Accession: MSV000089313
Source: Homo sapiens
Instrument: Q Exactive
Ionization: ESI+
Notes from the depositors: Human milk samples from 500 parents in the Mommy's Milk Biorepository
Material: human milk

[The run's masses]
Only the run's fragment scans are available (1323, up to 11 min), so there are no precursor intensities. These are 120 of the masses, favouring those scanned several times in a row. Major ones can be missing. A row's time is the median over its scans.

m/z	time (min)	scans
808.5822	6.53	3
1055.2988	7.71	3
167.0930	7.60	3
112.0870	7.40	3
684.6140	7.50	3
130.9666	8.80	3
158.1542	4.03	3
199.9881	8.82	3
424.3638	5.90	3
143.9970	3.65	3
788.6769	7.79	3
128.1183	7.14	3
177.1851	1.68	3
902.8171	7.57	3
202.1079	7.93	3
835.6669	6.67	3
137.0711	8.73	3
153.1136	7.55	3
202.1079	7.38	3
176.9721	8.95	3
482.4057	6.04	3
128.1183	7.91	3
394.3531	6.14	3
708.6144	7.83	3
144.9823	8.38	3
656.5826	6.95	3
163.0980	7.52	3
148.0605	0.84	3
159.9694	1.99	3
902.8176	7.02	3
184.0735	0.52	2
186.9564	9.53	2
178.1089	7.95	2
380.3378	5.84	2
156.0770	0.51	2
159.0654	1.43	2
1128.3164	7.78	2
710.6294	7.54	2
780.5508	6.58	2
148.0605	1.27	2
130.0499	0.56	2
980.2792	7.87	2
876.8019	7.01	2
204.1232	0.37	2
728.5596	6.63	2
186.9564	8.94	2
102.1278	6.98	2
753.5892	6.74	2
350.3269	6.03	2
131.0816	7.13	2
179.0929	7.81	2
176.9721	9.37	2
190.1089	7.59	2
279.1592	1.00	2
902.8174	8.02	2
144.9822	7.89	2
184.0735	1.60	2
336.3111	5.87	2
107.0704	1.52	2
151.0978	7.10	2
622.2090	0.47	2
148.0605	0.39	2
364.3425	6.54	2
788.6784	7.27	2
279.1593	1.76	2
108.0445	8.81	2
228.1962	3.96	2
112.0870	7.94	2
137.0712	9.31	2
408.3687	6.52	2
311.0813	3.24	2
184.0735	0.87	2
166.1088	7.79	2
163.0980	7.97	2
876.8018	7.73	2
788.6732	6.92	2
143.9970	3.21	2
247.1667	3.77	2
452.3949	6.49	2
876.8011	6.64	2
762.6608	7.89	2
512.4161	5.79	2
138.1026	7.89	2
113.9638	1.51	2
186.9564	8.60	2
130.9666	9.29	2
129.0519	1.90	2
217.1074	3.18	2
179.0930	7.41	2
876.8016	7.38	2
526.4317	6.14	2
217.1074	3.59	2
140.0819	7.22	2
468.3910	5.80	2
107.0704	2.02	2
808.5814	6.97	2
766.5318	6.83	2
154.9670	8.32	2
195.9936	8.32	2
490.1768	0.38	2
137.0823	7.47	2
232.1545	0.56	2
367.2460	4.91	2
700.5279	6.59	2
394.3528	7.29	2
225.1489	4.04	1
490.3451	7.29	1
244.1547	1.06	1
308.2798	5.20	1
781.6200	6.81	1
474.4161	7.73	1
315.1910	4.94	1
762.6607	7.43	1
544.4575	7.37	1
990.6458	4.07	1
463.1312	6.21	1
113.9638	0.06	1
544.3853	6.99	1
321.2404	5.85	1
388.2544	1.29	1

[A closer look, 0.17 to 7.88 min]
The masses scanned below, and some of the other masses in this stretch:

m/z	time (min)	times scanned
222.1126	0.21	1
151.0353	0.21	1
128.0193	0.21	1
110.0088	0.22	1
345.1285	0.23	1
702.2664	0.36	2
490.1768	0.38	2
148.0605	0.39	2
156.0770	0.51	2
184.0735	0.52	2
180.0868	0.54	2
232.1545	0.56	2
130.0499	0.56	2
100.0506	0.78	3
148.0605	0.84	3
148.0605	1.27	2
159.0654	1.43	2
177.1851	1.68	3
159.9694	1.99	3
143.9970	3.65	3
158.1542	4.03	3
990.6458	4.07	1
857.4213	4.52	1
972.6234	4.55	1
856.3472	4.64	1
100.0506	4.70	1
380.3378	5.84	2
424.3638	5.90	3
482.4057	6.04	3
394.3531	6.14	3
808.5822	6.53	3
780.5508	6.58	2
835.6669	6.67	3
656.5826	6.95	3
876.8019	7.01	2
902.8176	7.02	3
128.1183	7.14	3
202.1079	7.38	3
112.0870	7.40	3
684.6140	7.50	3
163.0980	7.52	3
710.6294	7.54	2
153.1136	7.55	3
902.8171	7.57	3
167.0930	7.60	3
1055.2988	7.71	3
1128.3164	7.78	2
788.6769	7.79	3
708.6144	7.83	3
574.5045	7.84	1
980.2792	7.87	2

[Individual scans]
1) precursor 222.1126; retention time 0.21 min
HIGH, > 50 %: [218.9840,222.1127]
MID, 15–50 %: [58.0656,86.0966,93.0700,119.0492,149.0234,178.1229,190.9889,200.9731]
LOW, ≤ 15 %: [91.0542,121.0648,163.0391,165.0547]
C12H16NO3+; most likely C12H15NO3 as [M+H]+. No structure assigned. A better scan would help confirm this.
Peak formulas, by exact mass: 222.1127 = C12H16NO3+ (precursor) | 178.1229 = C11H16NO+ (loss of CO2) | 165.0547 = C9H9O3+ (loss of C3H7N) | 163.0391 = C9H7O3+ (loss of C3H9N) | 149.0234 = C8H5O3+ (loss of C4H11N) | 121.0648 = C8H9O+ | 119.0492 = C8H7O+ | 93.0700 = C7H9+ | 91.0542 = C7H7+ | 86.0966 = C5H12N+ | 58.0656 = C3H8N+

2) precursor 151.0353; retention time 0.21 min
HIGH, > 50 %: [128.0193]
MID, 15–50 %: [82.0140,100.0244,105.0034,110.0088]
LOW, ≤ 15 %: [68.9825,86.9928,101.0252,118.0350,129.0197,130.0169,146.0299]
Reads as magnesium adduct ion (MgC5H7N2O2+).

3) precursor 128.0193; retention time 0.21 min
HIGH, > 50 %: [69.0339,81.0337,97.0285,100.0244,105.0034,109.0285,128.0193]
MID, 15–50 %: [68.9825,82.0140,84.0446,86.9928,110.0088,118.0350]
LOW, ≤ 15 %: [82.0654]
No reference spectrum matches. No formula scored well. Mass differences fit H2O to 110.0088, CO to 100.0244, CH2O2 to 82.0140.

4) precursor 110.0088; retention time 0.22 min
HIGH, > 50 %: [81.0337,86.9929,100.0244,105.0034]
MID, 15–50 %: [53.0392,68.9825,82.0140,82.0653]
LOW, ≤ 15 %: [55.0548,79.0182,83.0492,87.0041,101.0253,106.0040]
Reads as magnesium adduct ion (MgC3H4NO2+).

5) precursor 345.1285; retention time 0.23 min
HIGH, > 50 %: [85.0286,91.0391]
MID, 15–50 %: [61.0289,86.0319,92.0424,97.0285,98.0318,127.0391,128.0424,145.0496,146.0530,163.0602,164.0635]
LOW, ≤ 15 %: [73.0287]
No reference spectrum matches. No formula scored well. By mass alone: 163.0602 C6H11O5+, 145.0496 C6H9O4+, 127.0391 C6H7O3+, 97.0285 C5H5O2+, 91.0391 C3H7O3+, 85.0286 C4H5O2+, 73.0287 C3H5O2+, 61.0289 C2H5O2+.

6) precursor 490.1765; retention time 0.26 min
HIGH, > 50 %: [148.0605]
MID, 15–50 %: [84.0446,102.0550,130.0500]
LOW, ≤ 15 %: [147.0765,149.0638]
Reads as magnesium adduct ion (MgC17H30N4O11+).

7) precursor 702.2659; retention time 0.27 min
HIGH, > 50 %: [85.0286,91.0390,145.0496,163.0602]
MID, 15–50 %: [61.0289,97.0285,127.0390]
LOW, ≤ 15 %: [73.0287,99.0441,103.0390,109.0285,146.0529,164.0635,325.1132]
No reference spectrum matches. Ranked ion formulas (unconfirmed): C37H40N3O11+ 0.08. By mass alone: 163.0602 C6H11O5+, 145.0496 C6H9O4+, 127.0390 C6H7O3+, 97.0285 C5H5O2+, 91.0390 C3H7O3+, 85.0286 C4H5O2+, 73.0287 C3H5O2+, 61.0289 C2H5O2+.

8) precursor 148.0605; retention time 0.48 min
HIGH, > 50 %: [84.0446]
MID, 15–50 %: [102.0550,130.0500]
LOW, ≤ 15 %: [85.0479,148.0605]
glutamic acid, C5H9NO4, [M+H]+, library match (level 2). SMILES OC(=O)CCC(N)C(=O)O.
Peak formulas, by exact mass: 148.0605 = C5H10NO4+ (precursor) | 130.0500 = C5H8NO3+ (loss of H2O) | 102.0550 = C4H8NO2+ (loss of CH2O2) | 84.0446 = C4H6NO+ (loss of CH2O2 + H2O)

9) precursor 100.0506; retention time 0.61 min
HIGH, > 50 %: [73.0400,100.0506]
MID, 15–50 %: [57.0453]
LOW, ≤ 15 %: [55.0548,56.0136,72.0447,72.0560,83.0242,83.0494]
C3H6N3O+; most likely C3H5N3O as [M+H]+. No structure assigned.
Ranked candidates for C3H5N3O [M+H]+: cyanomethylurea, N#CCNC(N)=O (0.13) | 5-amino-1H-imidazol-4-ol, Nc1[nH]cnc1O (0.07) | N=C1OC(=N)C1N (in silico) (0.06) | 4-amino-1,3-dihydroimidazol-2-one, Nc1c[nH]c(=O)[nH]1 (0.05) | 2,5-dihydro-1H-1,3,5-triazin-6-one, O=C1NC=NCN1 (0.05) | not listed (0.64)
Peak formulas, by exact mass: 100.0506 = C3H6N3O+ (precursor) | 83.0242 = C3H3N2O+ (loss of NH3) | 73.0400 = C2H5N2O+ (loss of HCN) | 57.0453 = C2H5N2+ (loss of HNCO)

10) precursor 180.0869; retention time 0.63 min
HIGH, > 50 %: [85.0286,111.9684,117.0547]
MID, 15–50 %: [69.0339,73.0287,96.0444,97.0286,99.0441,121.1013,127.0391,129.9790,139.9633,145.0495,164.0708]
Ion formula C6H14NO5+; adduct and structure open.
Ranked candidates for C6H10O5 [M+NH4]+: 1,6-anhydro-b-glucose, OC1C2COC(O2)C(O)C1O (0.10) | Meglutol, CC(O)(CC(=O)O)CC(=O)O (0.10) | 1,5-Anhydro-fructose, O=C1COC(CO)C(O)C1O (0.05) | 3,6-anhydro-galactose, OC1OC2COC(C1O)C2O (0.05) | 4,5-dihydroxy-tetrahydro-pyran-2-carboxylic acid, O=C(O)C1CC(O)C(O)CO1 (0.03) | not listed (0.67)
Peak formulas, by exact mass: 145.0495 = C6H9O4+ (loss of H2O + NH3) | 127.0391 = C6H7O3+ (loss of 2 H2O + NH3) | 117.0547 = C5H9O3+ (loss of CH5NO2) | 99.0441 = C5H7O2+ | 97.0286 = C5H5O2+ | 85.0286 = C4H5O2+ | 73.0287 = C3H5O2+ | 69.0339 = C4H5O+

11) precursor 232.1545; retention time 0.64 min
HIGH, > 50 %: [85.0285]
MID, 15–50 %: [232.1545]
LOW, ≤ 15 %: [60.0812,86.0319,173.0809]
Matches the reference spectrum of CAR 4:0: C11H21NO4, ion [M+H]+. Branching and the place of the chain on the backbone are not determined.
Peak formulas, by exact mass: 232.1545 = C11H22NO4+ (precursor) | 173.0809 = C8H13O4+ (loss of C3H9N) | 85.0285 = C4H5O2+ | 60.0812 = C3H10N+

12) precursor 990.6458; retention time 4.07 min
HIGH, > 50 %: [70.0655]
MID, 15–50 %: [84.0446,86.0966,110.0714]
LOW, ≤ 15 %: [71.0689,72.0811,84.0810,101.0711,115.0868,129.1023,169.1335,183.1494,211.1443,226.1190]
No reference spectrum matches. No formula scored well. By mass alone: 129.1023 C6H13N2O+, 115.0868 C5H11N2O+, 110.0714 C5H8N3+, 101.0711 C4H9N2O+, 86.0966 C5H12N+, 84.0810 C5H10N+, 84.0446 C4H6NO+, 72.0811 C4H10N+, 70.0655 C4H8N+.

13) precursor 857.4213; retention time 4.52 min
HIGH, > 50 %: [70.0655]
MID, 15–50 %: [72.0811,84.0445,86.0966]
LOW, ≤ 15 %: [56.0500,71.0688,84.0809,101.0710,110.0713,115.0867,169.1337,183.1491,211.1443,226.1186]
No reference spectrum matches. No formula scored well. By mass alone: 169.1337 C9H17N2O+, 115.0867 C5H11N2O+, 110.0713 C5H8N3+, 101.0710 C4H9N2O+, 86.0966 C5H12N+, 84.0445 C4H6NO+, 72.0811 C4H10N+, 70.0655 C4H8N+.

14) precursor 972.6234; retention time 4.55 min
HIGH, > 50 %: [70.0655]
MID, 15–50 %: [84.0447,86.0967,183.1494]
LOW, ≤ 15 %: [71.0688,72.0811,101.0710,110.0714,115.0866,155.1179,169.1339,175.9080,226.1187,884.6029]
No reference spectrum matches. No formula scored well. By mass alone: 169.1339 C9H17N2O+, 155.1179 C8H15N2O+, 115.0866 C5H11N2O+, 110.0714 C5H8N3+, 101.0710 C4H9N2O+, 86.0967 C5H12N+, 84.0447 C4H6NO+, 72.0811 C4H10N+, 70.0655 C4H8N+.

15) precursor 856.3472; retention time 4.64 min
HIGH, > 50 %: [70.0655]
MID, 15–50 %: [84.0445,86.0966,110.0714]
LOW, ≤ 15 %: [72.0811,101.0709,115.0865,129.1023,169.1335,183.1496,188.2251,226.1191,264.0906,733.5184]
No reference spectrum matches. No formula scored well. By mass alone: 169.1335 C9H17N2O+, 129.1023 C6H13N2O+, 115.0865 C5H11N2O+, 110.0714 C5H8N3+, 101.0709 C4H9N2O+, 86.0966 C5H12N+, 84.0445 C4H6NO+, 72.0811 C4H10N+, 70.0655 C4H8N+.

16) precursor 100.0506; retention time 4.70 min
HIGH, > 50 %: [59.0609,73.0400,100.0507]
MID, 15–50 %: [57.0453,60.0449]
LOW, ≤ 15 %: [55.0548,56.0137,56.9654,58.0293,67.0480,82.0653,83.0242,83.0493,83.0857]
Tentative composition C3H6N3O+. This spectrum alone may not be enough to confirm it.
Ranked candidates for C3H5N3O [M+H]+: cyanomethylurea, N#CCNC(N)=O (0.13) | 5-amino-1H-imidazol-4-ol, Nc1[nH]cnc1O (0.05) | N=C1OC(=N)C1N (in silico) (0.05) | 4-amino-1,3-dihydroimidazol-2-one, Nc1c[nH]c(=O)[nH]1 (0.04) | 2,5-dihydro-1H-1,3,5-triazin-6-one, O=C1NC=NCN1 (0.03) | not listed (0.70)
Peak formulas, by exact mass: 100.0507 = C3H6N3O+ (precursor) | 83.0242 = C3H3N2O+ (loss of NH3) | 73.0400 = C2H5N2O+ (loss of HCN) | 60.0449 = C2H6NO+ (loss of CN2) | 58.0293 = C2H4NO+ (loss of CH2N2) | 57.0453 = C2H5N2+ (loss of HNCO)

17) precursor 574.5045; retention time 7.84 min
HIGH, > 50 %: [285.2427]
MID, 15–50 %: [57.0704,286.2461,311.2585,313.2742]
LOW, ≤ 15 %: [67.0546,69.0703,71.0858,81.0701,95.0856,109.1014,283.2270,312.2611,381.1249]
Tentative composition C33H68NO6+.
Peak formulas, by exact mass: 313.2742 = C19H37O3+ | 311.2585 = C19H35O3+ | 285.2427 = C17H33O3+ | 283.2270 = C17H31O3+ | 109.1014 = C8H13+ | 95.0856 = C7H11+ | 81.0701 = C6H9+ | 71.0858 = C5H11+ | 69.0703 = C5H9+ | 67.0546 = C5H7+ | 57.0704 = C4H9+

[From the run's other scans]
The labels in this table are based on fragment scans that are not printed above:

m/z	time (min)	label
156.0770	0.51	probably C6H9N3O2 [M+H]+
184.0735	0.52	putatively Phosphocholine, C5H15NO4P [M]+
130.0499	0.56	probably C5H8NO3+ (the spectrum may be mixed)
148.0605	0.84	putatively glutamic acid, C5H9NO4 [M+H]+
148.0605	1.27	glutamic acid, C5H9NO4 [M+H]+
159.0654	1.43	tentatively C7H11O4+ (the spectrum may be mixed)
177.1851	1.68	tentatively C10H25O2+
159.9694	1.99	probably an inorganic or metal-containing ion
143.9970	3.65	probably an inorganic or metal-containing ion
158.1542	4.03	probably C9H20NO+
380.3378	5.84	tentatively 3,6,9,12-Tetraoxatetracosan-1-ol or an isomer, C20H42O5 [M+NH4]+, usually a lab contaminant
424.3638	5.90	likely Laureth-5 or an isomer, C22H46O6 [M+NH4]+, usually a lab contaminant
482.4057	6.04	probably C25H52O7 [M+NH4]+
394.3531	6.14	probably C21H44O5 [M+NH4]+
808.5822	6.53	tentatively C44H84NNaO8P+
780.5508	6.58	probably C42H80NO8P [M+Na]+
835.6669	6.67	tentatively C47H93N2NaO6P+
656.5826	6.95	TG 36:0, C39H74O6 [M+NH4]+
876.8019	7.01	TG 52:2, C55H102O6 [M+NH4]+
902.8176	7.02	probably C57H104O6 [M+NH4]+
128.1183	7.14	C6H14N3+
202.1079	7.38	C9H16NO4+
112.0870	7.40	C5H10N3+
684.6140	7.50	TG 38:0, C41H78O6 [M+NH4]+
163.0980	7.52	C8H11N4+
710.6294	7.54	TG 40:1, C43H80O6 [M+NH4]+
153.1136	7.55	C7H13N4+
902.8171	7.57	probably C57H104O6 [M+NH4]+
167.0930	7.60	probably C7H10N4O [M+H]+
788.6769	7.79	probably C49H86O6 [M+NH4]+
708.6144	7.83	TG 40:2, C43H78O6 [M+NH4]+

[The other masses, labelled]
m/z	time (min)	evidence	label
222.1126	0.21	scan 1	probably C12H15NO3 [M+H]+
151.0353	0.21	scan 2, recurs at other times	probably a magnesium adduct ion (perhaps background, or a peak's tail)
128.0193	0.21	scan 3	no label
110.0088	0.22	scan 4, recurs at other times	probably a magnesium adduct ion (perhaps background, or a peak's tail)
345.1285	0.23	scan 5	no label
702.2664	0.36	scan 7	no label
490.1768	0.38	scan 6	probably a magnesium adduct ion
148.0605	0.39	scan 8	putatively glutamic acid, C5H9NO4 [M+H]+
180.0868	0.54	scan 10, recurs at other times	C6H14NO5+ (perhaps background, or a peak's tail)
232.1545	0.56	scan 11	putatively CAR 4:0, C11H21NO4 [M+H]+
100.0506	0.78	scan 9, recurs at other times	probably C3H5N3O [M+H]+ (perhaps background, or a peak's tail)
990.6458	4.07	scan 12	no label
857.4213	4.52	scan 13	no label
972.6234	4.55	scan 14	no label
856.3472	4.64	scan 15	no label
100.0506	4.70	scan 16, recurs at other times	tentatively C3H6N3O+ (perhaps background, or a peak's tail)
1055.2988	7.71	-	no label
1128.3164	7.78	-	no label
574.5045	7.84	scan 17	tentatively C33H68NO6+
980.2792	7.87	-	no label